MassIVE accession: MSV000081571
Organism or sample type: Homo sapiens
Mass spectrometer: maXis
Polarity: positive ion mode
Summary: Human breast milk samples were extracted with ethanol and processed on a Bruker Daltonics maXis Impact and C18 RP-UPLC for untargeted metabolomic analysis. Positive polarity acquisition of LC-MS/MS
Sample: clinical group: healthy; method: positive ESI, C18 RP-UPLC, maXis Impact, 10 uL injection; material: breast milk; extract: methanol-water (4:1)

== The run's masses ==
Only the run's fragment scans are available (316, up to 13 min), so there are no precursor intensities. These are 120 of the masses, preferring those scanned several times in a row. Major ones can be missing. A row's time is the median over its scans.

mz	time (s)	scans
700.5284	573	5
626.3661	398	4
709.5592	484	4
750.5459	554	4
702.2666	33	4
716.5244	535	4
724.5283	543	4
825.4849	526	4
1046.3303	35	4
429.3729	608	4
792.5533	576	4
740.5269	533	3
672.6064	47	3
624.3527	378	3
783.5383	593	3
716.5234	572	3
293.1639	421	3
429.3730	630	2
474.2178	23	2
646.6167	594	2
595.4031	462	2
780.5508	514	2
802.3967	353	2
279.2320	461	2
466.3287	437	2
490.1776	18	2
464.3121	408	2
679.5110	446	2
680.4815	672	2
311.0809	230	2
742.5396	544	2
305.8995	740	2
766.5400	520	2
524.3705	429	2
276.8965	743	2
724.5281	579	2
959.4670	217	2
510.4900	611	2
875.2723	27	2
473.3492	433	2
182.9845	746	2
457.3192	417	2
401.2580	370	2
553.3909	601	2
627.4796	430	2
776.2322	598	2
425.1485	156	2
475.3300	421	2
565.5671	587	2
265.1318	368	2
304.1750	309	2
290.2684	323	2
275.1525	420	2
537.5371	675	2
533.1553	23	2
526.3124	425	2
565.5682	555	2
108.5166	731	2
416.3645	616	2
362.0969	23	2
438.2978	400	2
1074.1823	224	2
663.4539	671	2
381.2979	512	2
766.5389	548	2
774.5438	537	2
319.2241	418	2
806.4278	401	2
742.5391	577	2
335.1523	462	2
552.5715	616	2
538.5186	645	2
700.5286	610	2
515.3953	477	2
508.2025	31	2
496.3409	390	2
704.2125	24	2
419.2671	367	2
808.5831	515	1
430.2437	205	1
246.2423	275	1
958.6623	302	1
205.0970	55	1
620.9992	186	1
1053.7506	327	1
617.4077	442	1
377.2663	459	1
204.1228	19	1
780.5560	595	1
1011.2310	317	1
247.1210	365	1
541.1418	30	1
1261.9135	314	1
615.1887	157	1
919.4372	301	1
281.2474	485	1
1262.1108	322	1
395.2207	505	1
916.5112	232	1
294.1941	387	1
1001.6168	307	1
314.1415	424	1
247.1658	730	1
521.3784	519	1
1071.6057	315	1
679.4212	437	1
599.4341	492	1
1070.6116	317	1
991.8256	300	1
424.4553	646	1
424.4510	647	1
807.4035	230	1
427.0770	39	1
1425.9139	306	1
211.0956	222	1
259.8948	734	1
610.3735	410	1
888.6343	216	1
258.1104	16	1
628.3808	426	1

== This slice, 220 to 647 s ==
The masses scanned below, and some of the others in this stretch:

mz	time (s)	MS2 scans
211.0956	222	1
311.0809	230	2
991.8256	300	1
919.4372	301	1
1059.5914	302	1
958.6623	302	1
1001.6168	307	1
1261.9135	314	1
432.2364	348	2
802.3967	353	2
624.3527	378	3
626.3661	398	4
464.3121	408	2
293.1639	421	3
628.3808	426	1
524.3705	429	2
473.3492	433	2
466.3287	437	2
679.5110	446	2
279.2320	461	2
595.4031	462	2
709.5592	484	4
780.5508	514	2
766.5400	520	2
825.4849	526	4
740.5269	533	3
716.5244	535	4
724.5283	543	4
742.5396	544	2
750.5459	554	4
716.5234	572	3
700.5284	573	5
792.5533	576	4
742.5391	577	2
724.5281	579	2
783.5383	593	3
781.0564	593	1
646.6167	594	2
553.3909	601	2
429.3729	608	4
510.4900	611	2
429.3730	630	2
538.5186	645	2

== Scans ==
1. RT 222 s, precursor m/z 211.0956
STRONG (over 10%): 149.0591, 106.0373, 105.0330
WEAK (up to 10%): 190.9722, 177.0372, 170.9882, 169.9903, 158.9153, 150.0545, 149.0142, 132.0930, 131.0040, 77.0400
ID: [M+H]+ of C11H14O4; best candidate, uncertain: 2-(2-Hydroxyethoxy)ethyl benzoate, O=C(OCCOCCO)c1ccccc1. Class: Benzene and substituted derivatives. This scan alone may not settle the call.
Peak assignments:
  105.0330 = C7H5O+ loss of C4H10O3
  149.0591 = C9H9O2+ loss of C2H6O2
Ranked candidates for C11H14O4 [M+H]+:
  2-(2-Hydroxyethoxy)ethyl benzoate, O=C(OCCOCCO)c1ccccc1, p=0.67
  something else, p=0.33

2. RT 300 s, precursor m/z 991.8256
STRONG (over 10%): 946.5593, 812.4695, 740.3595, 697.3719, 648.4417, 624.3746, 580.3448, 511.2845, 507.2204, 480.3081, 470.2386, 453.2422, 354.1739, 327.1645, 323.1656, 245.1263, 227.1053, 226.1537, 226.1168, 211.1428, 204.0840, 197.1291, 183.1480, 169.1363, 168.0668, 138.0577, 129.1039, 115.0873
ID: No formula scored well. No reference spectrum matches.

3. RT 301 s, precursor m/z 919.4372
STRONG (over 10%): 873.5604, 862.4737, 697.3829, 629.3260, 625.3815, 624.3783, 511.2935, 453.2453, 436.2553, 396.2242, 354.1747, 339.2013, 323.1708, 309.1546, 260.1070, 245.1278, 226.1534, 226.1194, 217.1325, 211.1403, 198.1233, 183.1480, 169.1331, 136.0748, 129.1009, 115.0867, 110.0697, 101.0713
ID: Fragments with one fitting formula: 169.1331 C9H17N2O+, 136.0748 C8H10NO+. Often a marker: 136.0748 (tyrosine immonium); isomers are possible. No formula scored well. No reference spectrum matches.

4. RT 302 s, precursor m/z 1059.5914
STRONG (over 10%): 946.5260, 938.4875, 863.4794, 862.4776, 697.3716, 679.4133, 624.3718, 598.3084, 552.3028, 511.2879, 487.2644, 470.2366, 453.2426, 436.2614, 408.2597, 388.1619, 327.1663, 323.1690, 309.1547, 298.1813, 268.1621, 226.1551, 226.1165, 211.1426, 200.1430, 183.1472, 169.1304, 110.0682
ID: Tentative composition C54H79N10O12+. This scan alone may not settle the call.
Peak assignments:
  200.1430 = C14H18N+
  211.1426 = C11H19N2O2+
  226.1165 = C8H14N6O2+•
  268.1621 = C9H18N9O+
  298.1813 = C8H24N7O5+
  327.1663 = C15H19N8O+
  388.1619 = C19H18N9O+
  862.4776 = C44H64N9O9+ loss of C10H15NO3
  946.5260 = C50H72N7O11+ loss of C4H7N3O
Ranked candidates for C54H75N9O12 [M+NH4]+:
  Ilamycin C2, CC=CCC1N=C(O)C(CC(C)C)N2C(=O)C(CC(C)C2O)N(C)C(=O)C(C)N=C(O)C(Cc2ccc(O)c([N+](=O)[O-])c2)N=C(O)C(CC(C)C)N(C)C(=O)C(Cc2cn(C(C)(C)C3CO3)c3ccccc23)N=C1O, p=0.15
  something else, p=0.85

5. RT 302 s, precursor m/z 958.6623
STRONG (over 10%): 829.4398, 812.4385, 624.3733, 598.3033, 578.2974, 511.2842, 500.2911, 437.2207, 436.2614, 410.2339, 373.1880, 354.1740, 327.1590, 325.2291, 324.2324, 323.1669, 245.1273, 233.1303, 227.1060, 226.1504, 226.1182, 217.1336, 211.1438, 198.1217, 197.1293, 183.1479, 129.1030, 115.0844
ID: No formula scored well. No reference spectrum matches.

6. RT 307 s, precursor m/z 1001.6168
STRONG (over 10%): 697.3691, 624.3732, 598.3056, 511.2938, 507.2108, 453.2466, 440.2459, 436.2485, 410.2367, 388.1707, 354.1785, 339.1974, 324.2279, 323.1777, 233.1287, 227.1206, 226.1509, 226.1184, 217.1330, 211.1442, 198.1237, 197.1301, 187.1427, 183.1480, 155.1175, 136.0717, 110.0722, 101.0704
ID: Fragments with one fitting formula: 155.1175 C8H15N2O+, 101.0704 C4H9N2O+. No formula scored well. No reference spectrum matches.

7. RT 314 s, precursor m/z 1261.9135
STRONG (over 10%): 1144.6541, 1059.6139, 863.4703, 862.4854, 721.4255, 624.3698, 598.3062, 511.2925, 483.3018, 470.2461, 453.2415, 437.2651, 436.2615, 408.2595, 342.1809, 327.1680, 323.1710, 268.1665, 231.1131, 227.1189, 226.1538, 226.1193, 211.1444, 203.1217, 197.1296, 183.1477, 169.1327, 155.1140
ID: Fragments with one fitting formula: 169.1327 C9H17N2O+. No formula scored well. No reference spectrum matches.

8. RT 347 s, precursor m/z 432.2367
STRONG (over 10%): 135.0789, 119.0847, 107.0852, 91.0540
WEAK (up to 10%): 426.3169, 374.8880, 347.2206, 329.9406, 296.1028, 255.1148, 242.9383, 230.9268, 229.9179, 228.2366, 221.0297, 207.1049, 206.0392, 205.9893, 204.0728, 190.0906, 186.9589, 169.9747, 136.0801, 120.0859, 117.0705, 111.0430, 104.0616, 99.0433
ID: The ion is C24H34NO6+. This scan alone may not settle the call.
Peak assignments:
  91.0540 = C7H7+
  99.0433 = C5H7O2+
  107.0852 = C8H11+
  111.0430 = C6H7O2+
  119.0847 = C9H11+
  135.0789 = C9H11O+
  347.2206 = C21H31O4+ loss of C3H3NO2

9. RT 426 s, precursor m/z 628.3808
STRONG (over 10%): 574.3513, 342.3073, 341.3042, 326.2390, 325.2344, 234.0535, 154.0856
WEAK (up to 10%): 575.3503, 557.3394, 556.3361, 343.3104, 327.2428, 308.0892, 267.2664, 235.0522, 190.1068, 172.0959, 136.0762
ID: Fragments with one fitting formula: 172.0959 C8H14NO3+, 154.0856 C8H12NO2+. No formula scored well. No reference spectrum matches.

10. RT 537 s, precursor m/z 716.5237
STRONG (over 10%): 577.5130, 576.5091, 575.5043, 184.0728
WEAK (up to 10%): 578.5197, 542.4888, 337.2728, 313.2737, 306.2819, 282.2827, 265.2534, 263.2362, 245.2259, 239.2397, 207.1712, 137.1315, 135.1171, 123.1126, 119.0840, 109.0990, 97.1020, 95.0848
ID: The ion is C39H75NO8P+. This scan alone may not settle the call.

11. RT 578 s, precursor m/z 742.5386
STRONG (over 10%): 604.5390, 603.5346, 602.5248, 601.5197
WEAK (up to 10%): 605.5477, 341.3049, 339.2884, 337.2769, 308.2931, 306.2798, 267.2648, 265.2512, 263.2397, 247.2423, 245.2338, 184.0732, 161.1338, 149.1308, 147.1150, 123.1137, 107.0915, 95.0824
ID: The ion is C41H77NO8P+.

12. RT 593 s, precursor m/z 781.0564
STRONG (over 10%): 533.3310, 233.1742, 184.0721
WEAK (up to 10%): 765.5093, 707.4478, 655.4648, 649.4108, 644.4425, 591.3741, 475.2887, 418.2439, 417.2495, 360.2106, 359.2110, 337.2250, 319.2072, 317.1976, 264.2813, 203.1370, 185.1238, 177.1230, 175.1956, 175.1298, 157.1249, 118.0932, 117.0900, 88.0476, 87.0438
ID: Fragments with one fitting formula: 117.0900 C6H13O2+, 87.0438 C4H7O2+. No formula scored well. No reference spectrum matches.

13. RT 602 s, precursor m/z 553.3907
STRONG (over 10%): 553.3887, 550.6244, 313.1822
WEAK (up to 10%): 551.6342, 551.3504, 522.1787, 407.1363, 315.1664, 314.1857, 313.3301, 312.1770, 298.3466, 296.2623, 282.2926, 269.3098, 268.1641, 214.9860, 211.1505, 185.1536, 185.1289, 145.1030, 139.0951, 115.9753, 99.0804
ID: Tentative composition C30H58NaO5S+. This scan alone may not settle the call.
Peak assignments:
  99.0804 = C6H11O+
  211.1505 = C13H23S+
  313.1822 = C17H29O3S+
  553.3887 = C30H58NaO5S+ precursor
Ranked candidates for C30H58O5S [M+Na]+:
  Didodecyl 3,3'-sulphinylbispropionate, CCCCCCCCCCCCOC(=O)CC[S+]([O-])CCC(=O)OCCCCCCCCCCCC, p=0.24
  something else, p=0.76

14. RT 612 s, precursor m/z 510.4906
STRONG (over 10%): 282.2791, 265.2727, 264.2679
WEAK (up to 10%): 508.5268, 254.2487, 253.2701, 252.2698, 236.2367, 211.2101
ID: Tentatively the lipid Cer 32:1;O2 (C32H63NO3, [M+H]+).
Peak assignments:
  236.2367 = C16H30N+
  264.2679 = C18H34N+

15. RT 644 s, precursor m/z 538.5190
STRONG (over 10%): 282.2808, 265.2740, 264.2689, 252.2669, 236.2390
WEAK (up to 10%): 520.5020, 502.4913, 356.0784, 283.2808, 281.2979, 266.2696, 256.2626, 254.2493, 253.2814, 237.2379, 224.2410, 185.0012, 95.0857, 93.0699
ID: The ion is C34H68NO3+. This scan alone may not settle the call.

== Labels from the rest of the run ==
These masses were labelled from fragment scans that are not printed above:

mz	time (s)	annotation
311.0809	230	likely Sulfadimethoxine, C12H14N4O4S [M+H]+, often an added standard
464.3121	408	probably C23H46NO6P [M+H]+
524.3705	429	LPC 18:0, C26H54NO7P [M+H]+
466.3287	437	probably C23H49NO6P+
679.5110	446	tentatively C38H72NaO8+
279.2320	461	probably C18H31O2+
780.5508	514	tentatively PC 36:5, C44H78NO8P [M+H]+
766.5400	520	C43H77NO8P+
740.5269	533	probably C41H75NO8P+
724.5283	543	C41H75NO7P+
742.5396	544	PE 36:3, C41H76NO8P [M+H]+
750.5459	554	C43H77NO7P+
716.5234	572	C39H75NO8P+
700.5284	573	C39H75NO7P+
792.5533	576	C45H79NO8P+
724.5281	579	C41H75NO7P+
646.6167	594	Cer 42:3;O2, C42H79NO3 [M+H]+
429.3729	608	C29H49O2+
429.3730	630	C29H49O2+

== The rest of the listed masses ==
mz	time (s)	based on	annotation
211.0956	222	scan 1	tentatively 2-(2-Hydroxyethoxy)ethyl benzoate, C11H14O4 [M+H]+, usually a lab contaminant
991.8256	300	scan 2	unknown
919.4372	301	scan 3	unknown
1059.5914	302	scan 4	tentatively C54H79N10O12+
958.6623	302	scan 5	unknown
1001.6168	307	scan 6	unknown
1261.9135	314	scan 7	unknown
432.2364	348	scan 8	probably C24H34NO6+
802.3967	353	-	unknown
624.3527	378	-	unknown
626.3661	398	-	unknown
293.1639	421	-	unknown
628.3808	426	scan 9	unknown
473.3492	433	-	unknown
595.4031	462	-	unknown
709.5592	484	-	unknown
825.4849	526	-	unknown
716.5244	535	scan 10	probably C39H75NO8P+
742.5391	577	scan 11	probably C41H77NO8P+
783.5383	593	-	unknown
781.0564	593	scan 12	unknown
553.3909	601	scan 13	tentatively C30H58NaO5S+
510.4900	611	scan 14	tentatively Cer 32:1;O2, C32H63NO3 [M+H]+
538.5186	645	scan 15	probably C34H68NO3+